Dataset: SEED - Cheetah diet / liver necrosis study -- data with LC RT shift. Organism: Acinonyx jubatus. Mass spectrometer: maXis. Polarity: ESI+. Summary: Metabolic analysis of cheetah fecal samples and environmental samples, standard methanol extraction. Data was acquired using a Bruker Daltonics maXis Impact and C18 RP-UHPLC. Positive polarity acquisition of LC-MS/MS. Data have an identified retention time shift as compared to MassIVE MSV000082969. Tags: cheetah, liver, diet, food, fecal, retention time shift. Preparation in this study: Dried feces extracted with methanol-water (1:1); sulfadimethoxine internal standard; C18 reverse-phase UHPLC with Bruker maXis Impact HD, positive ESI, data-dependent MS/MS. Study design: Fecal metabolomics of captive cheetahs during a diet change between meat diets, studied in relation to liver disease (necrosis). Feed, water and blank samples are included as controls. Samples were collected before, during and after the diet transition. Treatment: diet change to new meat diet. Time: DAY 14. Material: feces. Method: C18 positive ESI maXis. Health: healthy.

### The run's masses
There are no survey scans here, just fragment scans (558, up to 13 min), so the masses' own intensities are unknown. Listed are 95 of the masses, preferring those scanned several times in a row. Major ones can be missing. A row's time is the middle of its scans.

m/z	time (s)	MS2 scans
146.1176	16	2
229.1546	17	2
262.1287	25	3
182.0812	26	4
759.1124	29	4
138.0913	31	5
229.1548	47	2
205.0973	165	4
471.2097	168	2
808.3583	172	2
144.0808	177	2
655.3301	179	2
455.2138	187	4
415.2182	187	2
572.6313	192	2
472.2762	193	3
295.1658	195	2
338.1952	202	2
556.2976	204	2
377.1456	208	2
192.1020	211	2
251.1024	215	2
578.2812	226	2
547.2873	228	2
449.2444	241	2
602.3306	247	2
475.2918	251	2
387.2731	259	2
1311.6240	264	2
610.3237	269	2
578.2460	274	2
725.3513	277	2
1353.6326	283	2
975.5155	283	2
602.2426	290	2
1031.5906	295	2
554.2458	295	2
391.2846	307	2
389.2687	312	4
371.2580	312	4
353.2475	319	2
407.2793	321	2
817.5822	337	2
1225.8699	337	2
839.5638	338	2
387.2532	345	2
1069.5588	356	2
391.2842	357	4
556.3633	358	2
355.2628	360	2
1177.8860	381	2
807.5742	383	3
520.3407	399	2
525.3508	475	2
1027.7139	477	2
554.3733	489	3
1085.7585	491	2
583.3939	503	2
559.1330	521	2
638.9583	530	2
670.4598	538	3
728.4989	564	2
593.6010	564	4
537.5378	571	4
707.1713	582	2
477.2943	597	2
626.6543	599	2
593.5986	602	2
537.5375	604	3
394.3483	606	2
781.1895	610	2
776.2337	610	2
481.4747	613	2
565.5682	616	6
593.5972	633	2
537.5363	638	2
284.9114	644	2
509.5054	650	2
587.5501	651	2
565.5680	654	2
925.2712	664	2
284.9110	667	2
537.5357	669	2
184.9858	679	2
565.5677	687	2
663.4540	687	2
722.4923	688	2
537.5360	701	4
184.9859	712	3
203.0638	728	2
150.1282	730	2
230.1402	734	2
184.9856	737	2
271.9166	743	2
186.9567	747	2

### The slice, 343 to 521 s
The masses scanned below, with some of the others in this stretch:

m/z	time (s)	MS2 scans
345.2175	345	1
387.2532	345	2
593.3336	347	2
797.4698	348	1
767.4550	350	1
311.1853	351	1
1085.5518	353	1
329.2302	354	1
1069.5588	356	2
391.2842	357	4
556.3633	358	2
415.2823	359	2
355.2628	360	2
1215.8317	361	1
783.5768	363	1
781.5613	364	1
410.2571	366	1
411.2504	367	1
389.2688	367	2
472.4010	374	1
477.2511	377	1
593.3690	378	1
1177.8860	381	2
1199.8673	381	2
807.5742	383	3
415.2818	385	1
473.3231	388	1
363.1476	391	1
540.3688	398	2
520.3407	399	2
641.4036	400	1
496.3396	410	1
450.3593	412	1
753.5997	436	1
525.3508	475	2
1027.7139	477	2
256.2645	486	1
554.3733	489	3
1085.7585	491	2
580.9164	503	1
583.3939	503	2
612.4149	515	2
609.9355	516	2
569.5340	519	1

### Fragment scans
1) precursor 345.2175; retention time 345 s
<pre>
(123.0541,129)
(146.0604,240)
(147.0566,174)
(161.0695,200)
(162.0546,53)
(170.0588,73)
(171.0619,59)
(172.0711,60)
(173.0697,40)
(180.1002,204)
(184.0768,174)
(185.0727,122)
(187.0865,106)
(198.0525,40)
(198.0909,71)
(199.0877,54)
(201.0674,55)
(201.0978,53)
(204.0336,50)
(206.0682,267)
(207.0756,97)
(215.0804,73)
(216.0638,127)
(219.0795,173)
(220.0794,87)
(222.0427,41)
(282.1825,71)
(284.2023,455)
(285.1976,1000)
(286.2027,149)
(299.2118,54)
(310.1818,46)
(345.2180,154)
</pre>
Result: Precursor loses C2H4O2 to 285.1976. Formula: undetermined. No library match.

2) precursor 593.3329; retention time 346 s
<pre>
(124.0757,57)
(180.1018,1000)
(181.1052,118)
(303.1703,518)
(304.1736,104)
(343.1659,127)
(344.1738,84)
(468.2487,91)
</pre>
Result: Tentatively Urobilinogen, CCC1=C(C)C(Cc2[nH]c(Cc3[nH]c(CC4NC(=O)C(C)=C4CC)c(C)c3CCC(=O)O)c(CCC(=O)O)c2C)NC1=O (C33H44N4O6, [M+H]+). Confidence 0.65.
Annotated peaks: 124.0757 C7H10NO+ | 180.1018 C10H14NO2+ | 303.1703 C17H23N2O3+ | 343.1659 C19H23N2O4+ | 468.2487 C26H34N3O5+
Chance of each structure for C33H44N4O6 [M+H]+: Urobilinogen, CCC1=C(C)C(Cc2[nH]c(Cc3[nH]c(CC4NC(=O)C(C)=C4CC)c(C)c3CCC(=O)O)c(CCC(=O)O)c2C)NC1=O, p=0.65 | CCC1=C(C)C(Cc2[nH]c(Cc3[nH]c(CC4NC(=O)C(CC)=C4C)c(C)c3CCC(=O)O)c(CCC(=O)O)c2C)NC1=O, p=0.06 | other, p=0.29

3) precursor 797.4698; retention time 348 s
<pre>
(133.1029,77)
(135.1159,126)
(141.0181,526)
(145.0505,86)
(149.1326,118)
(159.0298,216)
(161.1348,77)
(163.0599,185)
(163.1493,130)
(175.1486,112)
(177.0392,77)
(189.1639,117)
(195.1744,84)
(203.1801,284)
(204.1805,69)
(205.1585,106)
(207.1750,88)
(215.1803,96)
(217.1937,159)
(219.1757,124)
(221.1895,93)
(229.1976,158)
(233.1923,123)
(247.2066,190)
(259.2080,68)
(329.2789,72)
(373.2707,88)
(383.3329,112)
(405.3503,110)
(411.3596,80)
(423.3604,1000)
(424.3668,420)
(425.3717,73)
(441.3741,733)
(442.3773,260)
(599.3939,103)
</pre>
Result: The ion is C42H69O14+. Confidence 1.00. Likely class: Prenol lipids.
Annotated peaks: 135.1159 C10H15+ | 141.0181 C6H5O4+ | 145.0505 C6H9O4+ | 149.1326 C11H17+ | 159.0298 C6H7O5+ | 163.0599 C6H11O5+ | 175.1486 C13H19+ | 177.0392 C6H9O6+ | 189.1639 C14H21+ | 195.1744 C13H23O+ | 203.1801 C15H23+ | 205.1585 C14H21O+ | 207.1750 C14H23O+ | 215.1803 C16H23+ | 221.1895 C15H25O+ | 247.2066 C17H27O+ | 405.3503 C30H45+ | 441.3741 C30H49O2+ | 599.3939 C36H55O7+

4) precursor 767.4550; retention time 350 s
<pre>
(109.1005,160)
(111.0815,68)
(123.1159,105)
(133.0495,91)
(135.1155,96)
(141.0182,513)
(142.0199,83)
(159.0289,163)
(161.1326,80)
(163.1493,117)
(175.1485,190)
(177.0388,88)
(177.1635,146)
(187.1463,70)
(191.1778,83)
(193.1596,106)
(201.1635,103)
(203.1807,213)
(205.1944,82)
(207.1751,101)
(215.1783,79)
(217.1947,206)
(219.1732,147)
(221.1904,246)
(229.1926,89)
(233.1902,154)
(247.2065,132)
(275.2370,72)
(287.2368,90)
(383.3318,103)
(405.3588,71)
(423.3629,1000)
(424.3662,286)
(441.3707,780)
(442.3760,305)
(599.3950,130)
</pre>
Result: Likely Soyasaponin IV, CC1(C)CC(O)C2(C)CCC3(C)C(=CCC4C5(C)CCC(OC6OC(C(=O)O)C(O)C(O)C6OC6OCC(O)C(O)C6O)C(C)(CO)C5CCC43C)C2C1 or a close isomer (C41H66O13, [M+H]+). Confidence 0.83.
Annotated peaks: 109.1005 C8H13+ | 111.0815 C7H11O+ | 123.1159 C9H15+ | 133.0495 C5H9O4+ | 141.0182 C6H5O4+ | 159.0289 C6H7O5+ | 161.1326 C12H17+ | 175.1485 C13H19+ | 177.0388 C6H9O6+ | 177.1635 C13H21+ | 193.1596 C13H21O+ | 201.1635 C15H21+ | 205.1944 C15H25+ | 207.1751 C14H23O+ | 217.1947 C16H25+ | 221.1904 C15H25O+ | 233.1902 C16H25O+ | 247.2065 C17H27O+ | 275.2370 C19H31O+ | 287.2368 C20H31O+ | 383.3318 C27H43O+ | 405.3588 C23H49O5+ | 423.3629 C30H47O+ | 599.3950 C36H55O7+
Chance of each structure for C41H66O13 [M+H]+: Soyasaponin IV, CC1(C)CC(O)C2(C)CCC3(C)C(=CCC4C5(C)CCC(OC6OC(C(=O)O)C(O)C(O)C6OC6OCC(O)C(O)C6O)C(C)(CO)C5CCC43C)C2C1, p=0.31 | CC1(C)CC(O)C2(C)CCC3(C)C(=CCC4C5(C)CCC(OC6OC(C(=O)O)C(O)C(O)C6OC6OC(CO)C(O)C6O)C(C)(CO)C5CCC43C)C2C1, p=0.05 | other, p=0.64

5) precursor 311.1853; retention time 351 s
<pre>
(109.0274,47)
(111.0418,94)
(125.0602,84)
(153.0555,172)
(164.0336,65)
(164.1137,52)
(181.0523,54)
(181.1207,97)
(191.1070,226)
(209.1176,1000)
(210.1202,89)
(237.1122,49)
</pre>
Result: Likely formula C17H26O5 ([M+H]+, ion C17H27O5+). Confidence 0.90.
Annotated peaks: 125.0602 C7H9O2+ | 153.0555 C8H9O3+ | 191.1070 C12H15O2+ | 209.1176 C12H17O3+ | 237.1122 C13H17O4+ (C4H10O lost)

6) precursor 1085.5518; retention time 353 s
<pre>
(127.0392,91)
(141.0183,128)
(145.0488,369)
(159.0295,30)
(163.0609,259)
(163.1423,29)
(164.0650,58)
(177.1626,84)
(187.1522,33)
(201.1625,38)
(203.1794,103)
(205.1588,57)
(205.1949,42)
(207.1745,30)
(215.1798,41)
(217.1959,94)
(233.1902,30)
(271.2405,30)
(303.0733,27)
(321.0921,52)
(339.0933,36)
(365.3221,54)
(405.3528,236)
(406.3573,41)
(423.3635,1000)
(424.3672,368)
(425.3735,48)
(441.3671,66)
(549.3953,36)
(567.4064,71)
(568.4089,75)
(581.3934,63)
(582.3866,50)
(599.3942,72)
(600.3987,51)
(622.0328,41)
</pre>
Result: [M+H]+ of C54H84O22; a weak lead is CC1=C(O)C(=O)CC(OC2CC(C)(C)CC3C4=CCC5C6(C)CCC(OC7OC(C(=O)O)C(O)C(O)C7OC7OC(CO)C(O)C(O)C7OC7OC(CO)C(O)C(O)C7O)C(C)(CO)C6CCC5(C)C4(C)CCC23C)O1 or something close to it. Confidence 0.69.
Annotated peaks: 127.0392 C6H7O3+ | 141.0183 C6H5O4+ | 145.0488 C6H9O4+ | 163.0609 C6H11O5+ | 203.1794 C15H23+ | 205.1588 C14H21O+ | 205.1949 C15H25+ | 215.1798 C16H23+ | 217.1959 C16H25+ | 321.0921 C23H13O2+ | 405.3528 C30H45+ | 423.3635 C30H47O+ | 599.3942 C36H55O7+

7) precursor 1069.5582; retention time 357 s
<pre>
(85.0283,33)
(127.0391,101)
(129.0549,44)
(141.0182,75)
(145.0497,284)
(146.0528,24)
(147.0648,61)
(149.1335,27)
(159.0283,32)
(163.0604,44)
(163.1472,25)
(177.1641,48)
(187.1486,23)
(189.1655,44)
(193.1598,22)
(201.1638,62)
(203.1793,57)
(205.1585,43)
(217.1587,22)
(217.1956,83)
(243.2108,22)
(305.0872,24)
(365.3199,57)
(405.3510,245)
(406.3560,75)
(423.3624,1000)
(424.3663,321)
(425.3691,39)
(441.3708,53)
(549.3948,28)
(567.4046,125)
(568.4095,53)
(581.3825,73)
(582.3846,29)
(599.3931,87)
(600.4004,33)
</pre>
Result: Likely Soyasaponin bg, CC1=C(O)C(=O)CC(OC2CC(C)(C)CC3C4=CCC5C6(C)CCC(OC7OC(C(=O)O)C(O)C(O)C7OC7OC(CO)C(O)C(O)C7OC7OC(C)C(O)C(O)C7O)C(C)(CO)C6CCC5(C)C4(C)CCC23C)O1 or a close isomer (C54H84O21, [M+H]+). Confidence 0.72.
Annotated peaks: 127.0391 C6H7O3+ | 129.0549 C6H9O3+ | 141.0182 C6H5O4+ | 145.0497 C6H9O4+ | 147.0648 C6H11O4+ | 163.0604 C6H11O5+ | 177.1641 C13H21+ | 201.1638 C15H21+ | 203.1793 C15H23+ | 205.1585 C14H21O+ | 217.1956 C16H25+ | 365.3199 C27H41+ | 405.3510 C30H45+ | 423.3624 C30H47O+ | 599.3931 C36H55O7+

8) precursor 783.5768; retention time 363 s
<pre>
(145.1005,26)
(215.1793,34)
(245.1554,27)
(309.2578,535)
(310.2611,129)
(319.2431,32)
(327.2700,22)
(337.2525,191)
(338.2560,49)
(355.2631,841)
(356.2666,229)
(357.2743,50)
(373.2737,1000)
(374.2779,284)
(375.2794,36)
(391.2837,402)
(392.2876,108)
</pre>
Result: [M+H]+ of C48H78O8; a weak lead is CC(CCC(=O)O)C1CCC2C3C(O)CC4CC(OC(=O)CCC(C)C5CCC6C7C(O)CC8CC(O)CCC8(C)C7CC(O)C56C)CCC4(C)C3CCC12C or something close to it. A better scan would help confirm this. Confidence 0.50.
Annotated peaks: 309.2578 C23H33+ | 337.2525 C24H33O+ | 355.2631 C24H35O2+ | 373.2737 C24H37O3+ | 391.2837 C24H39O4+
Chance of each structure for C48H78O8 [M+H]+: CC(CCC(=O)O)C1CCC2C3C(O)CC4CC(OC(=O)CCC(C)C5CCC6C7C(O)CC8CC(O)CCC8(C)C7CC(O)C56C)CCC4(C)C3CCC12C, p=0.27 | CC(CCC(=O)OC1CCC2(C)C(C1)CC(O)C1C2CC(O)C2(C)C(C(C)CCC(=O)O)CCC12)C1CCC2C3CCC4CC(O)CCC4(C)C3CC(O)C12C, p=0.07 | CC(CCC(=O)OC1CCC2(C)C(C1)CC(O)C1C2CC(O)C2(C)C(C(C)CCC(=O)O)CCC12)C1CCC2C3C(O)CC4CC(O)CCC4(C)C3CCC12C, p=0.05 | other, p=0.61

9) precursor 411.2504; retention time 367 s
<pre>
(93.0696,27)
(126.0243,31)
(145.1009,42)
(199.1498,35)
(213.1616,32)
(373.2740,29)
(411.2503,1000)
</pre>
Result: Tentative composition C24H36NaO4+. Confidence 0.74.
Annotated peaks: 93.0696 C7H9+ | 145.1009 C11H13+ | 411.2503 C24H36NaO4+ (precursor)
Chance of each structure for C24H36O4 [M+Na]+: C=C1C2CCC3C4(C)CCC(OC(C)=O)C(C)(C)C4CCC3(C2)C1OC(C)=O, p=0.06 | CC(=O)OC=CC(=COC(C)=O)CCC=C(C)CCC1C(C)=CCCC1(C)C, p=0.05 | CCCCC(=O)OCc1c(CCOC(=O)CCC)c(C)cc2c1CC(C)(C)C2 (in silico), p=0.03 | other, p=0.86

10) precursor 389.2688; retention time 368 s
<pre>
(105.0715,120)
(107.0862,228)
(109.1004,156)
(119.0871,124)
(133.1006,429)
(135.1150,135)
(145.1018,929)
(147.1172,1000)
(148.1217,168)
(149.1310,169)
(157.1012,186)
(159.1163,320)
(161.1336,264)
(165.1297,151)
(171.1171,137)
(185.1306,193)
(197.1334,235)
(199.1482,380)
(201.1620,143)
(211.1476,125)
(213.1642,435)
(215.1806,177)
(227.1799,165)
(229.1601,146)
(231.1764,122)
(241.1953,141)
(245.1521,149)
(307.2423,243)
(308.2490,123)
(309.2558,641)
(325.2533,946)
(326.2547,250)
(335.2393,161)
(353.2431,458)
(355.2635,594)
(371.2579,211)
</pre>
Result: Tentatively 3,12-Diketocholanic acid, CC(CCC(=O)O)C1CCC2C3CCC4CC(=O)CCC4(C)C3CC(=O)C12C (C24H36O4, [M+H]+). Confidence 0.66. Likely class: Steroids and steroid derivatives.
Annotated peaks: 107.0862 C8H11+ | 109.1004 C8H13+ | 133.1006 C10H13+ | 145.1018 C11H13+ | 147.1172 C11H15+ | 157.1012 C12H13+ | 159.1163 C12H15+ | 171.1171 C13H15+ | 197.1334 C15H17+ | 199.1482 C15H19+ | 211.1476 C16H19+ | 213.1642 C16H21+ | 227.1799 C17H23+ | 241.1953 C18H25+ | 307.2423 C23H31+ | 308.2490 C23H32+• | 325.2533 C23H33O+ (CH2O2 + H2O lost) | 371.2579 C24H35O3+ (H2O lost)
Chance of each structure for C24H36O4 [M+H]+: 3,12-Diketocholanic acid, CC(CCC(=O)O)C1CCC2C3CCC4CC(=O)CCC4(C)C3CC(=O)C12C, p=0.66 | 7,12-Dioxo-5beta-cholan-24-oic acid, CC(CCC(=O)O)C1CCC2C3C(=O)CC4CCCCC4(C)C3CC(=O)C12C, p=0.03 | other, p=0.31

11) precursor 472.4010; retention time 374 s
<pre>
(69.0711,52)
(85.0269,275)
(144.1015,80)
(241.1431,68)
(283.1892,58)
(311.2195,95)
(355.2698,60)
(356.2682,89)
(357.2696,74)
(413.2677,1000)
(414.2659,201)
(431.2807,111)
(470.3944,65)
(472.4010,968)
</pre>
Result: Tentative composition C27H54NO5+. A better scan would help confirm this. Much of the strong signal is not assigned to this ion.

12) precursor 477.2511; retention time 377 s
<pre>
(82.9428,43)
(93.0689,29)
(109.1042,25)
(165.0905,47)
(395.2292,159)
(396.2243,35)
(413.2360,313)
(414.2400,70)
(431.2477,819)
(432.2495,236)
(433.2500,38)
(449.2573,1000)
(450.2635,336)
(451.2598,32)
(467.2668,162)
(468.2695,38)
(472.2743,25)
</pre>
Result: Precursor loses CO to 449.2573, CH2O2 + H2O to 413.2360. Formula: undetermined. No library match.

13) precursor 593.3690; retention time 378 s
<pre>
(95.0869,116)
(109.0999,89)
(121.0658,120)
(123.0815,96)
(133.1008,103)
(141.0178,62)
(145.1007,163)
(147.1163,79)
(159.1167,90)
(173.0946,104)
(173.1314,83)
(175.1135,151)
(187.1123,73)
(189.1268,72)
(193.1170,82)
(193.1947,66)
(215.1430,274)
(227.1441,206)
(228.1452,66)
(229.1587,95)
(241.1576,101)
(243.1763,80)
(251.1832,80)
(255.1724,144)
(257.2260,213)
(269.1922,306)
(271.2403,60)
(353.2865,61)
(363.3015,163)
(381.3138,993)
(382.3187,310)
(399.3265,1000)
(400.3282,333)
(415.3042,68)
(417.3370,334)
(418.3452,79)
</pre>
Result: Likely formula C33H52O9 ([M+H]+, ion C33H53O9+).

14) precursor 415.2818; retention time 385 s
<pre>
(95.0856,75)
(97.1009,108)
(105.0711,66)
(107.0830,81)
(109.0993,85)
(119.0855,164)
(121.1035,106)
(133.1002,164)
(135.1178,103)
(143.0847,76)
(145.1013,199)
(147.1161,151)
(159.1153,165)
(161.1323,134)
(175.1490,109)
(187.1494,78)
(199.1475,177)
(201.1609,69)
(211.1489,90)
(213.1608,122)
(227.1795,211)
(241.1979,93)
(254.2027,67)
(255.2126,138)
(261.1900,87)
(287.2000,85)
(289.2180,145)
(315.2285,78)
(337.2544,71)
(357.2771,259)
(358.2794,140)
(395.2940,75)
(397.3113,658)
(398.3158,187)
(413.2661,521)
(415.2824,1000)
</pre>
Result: The ion is C24H40NaO4+. Confidence 1.00. Likely class: Steroids and steroid derivatives. May be an in-source fragment.
Annotated peaks: 95.0856 C7H11+ | 97.1009 C7H13+ | 119.0855 C9H11+ | 135.1178 C10H15+ | 143.0847 C11H11+ | 145.1013 C11H13+ | 147.1161 C11H15+ | 161.1323 C12H17+ | 175.1490 C13H19+ | 199.1475 C15H19+ | 211.1489 C16H19+ | 227.1795 C17H23+ | 287.2000 C19H27O2+ | 315.2285 C19H32NaO2+ | 357.2771 C22H38NaO2+ (C2H2O2 lost) | 415.2824 C24H40NaO4+ (precursor)

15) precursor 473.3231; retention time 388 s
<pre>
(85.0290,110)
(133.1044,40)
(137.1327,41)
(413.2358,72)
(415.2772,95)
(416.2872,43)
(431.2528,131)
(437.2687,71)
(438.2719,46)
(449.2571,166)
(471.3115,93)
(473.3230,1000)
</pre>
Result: Likely formula C27H46O5 ([M+Na]+, ion C27H46NaO5+).

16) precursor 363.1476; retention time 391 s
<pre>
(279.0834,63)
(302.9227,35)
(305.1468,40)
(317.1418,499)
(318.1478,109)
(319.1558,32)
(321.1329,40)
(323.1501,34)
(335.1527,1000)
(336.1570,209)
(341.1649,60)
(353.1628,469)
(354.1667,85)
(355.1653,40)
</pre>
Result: Precursor loses CO to 335.1527, CH2O2 to 317.1418. Formula: undetermined. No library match.

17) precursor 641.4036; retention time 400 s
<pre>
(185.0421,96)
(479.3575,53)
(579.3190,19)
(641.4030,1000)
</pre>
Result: Likely formula C36H58O8 ([M+Na]+, ion C36H58NaO8+). A better scan would help confirm this. Confidence 0.73.
Annotated peaks: 185.0421 C6H10NaO5+ | 479.3575 C25H51O8+ | 641.4030 C36H58NaO8+ (precursor)
Chance of each structure for C36H58O8 [M+Na]+: CC1(C)CCC2(C(=O)OC3OC(CO)C(O)C(O)C3O)CCC3(C)C(=CCC4C5(C)CCC(O)C(C)(C)C5CCC43C)C2C1, p=0.07 | Clavaric acid, CC(CCC(O)C(C)(C)O)C1CCC2(C)C3=C(CCC12C)C1(C)CC(OC(=O)CC(C)(O)CC(=O)O)C(=O)C(C)(C)C1CC3, p=0.04 | other, p=0.89

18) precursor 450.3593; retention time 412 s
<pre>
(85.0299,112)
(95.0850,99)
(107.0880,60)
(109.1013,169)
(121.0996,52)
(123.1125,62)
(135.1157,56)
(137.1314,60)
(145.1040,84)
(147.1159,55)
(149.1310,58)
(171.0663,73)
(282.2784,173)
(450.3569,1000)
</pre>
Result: Tentative composition C27H48NO4+. A better scan would help confirm this.

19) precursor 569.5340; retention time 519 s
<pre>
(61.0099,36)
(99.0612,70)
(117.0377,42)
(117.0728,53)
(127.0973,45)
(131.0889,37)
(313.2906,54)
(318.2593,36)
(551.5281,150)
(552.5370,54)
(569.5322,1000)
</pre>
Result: Likely inorganic or metal-containing ion. A better scan would help confirm this. Confidence 0.77.

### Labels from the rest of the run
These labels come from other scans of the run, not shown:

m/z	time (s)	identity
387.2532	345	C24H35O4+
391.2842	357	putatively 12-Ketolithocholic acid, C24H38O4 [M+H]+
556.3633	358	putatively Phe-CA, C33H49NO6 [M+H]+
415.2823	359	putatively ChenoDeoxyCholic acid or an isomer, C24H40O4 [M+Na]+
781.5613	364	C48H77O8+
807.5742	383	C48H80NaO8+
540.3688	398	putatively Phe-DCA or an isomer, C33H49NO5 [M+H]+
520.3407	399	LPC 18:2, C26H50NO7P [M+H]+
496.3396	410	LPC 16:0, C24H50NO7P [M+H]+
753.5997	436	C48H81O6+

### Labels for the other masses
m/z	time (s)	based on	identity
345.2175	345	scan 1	not assigned
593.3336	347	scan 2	tentatively Urobilinogen, C33H44N4O6 [M+H]+
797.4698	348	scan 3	C42H69O14+
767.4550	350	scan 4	likely Soyasaponin IV or an isomer, C41H66O13 [M+H]+
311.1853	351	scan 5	probably C17H26O5 [M+H]+
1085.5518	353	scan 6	tentatively CC1=C(O)C(=O)CC(OC2CC(C)(C)CC3C4=CCC5C6(C)CCC(OC7OC(C(=O)O)C(O)C(O)C7OC7OC(CO)C(O)C(O)C7OC7OC(CO)C(O)C(O)C7O)C(C)(CO)C6CCC5(C)C4(C)CCC23C)O1 or an isomer, C54H84O22 [M+H]+
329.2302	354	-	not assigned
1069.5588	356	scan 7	likely Soyasaponin bg or an isomer, C54H84O21 [M+H]+
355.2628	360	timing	probably [M+H-2H2O]+ of the molecule that gives 391.2842 (putatively 12-Ketolithocholic acid)
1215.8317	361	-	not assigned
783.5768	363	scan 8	tentatively CC(CCC(=O)O)C1CCC2C3C(O)CC4CC(OC(=O)CCC(C)C5CCC6C7C(O)CC8CC(O)CCC8(C)C7CC(O)C56C)CCC4(C)C3CCC12C or an isomer, C48H78O8 [M+H]+
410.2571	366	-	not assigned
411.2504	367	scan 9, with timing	probably [M+Na]+ of the molecule that gives 389.2688 (tentatively 3,12-Diketocholanic acid)
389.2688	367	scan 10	tentatively 3,12-Diketocholanic acid, C24H36O4 [M+H]+
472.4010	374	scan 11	tentatively C27H54NO5+ (the spectrum may be mixed)
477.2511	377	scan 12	not assigned
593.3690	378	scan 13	probably C33H52O9 [M+H]+
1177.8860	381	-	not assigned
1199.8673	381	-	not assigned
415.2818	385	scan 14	C24H40NaO4+
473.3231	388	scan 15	probably C27H46O5 [M+Na]+
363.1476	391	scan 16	not assigned
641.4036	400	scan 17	probably C36H58O8 [M+Na]+
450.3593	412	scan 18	tentatively C27H48NO4+
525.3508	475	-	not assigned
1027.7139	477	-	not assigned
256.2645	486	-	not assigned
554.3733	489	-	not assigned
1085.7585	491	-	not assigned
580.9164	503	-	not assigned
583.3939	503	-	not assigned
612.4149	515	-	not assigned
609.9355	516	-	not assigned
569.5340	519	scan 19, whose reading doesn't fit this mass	not assigned

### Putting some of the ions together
- At 357 s, 2 masses probably come from one molecule, putatively 12-Ketolithocholic acid (C24H38O4): 391.2842 [M+H]+ and 355.2628 [M+H-2H2O]+.
- At 367 s, 2 masses probably come from one molecule, tentatively 3,12-Diketocholanic acid (C24H36O4): 389.2688 [M+H]+ and 411.2504 [M+Na]+.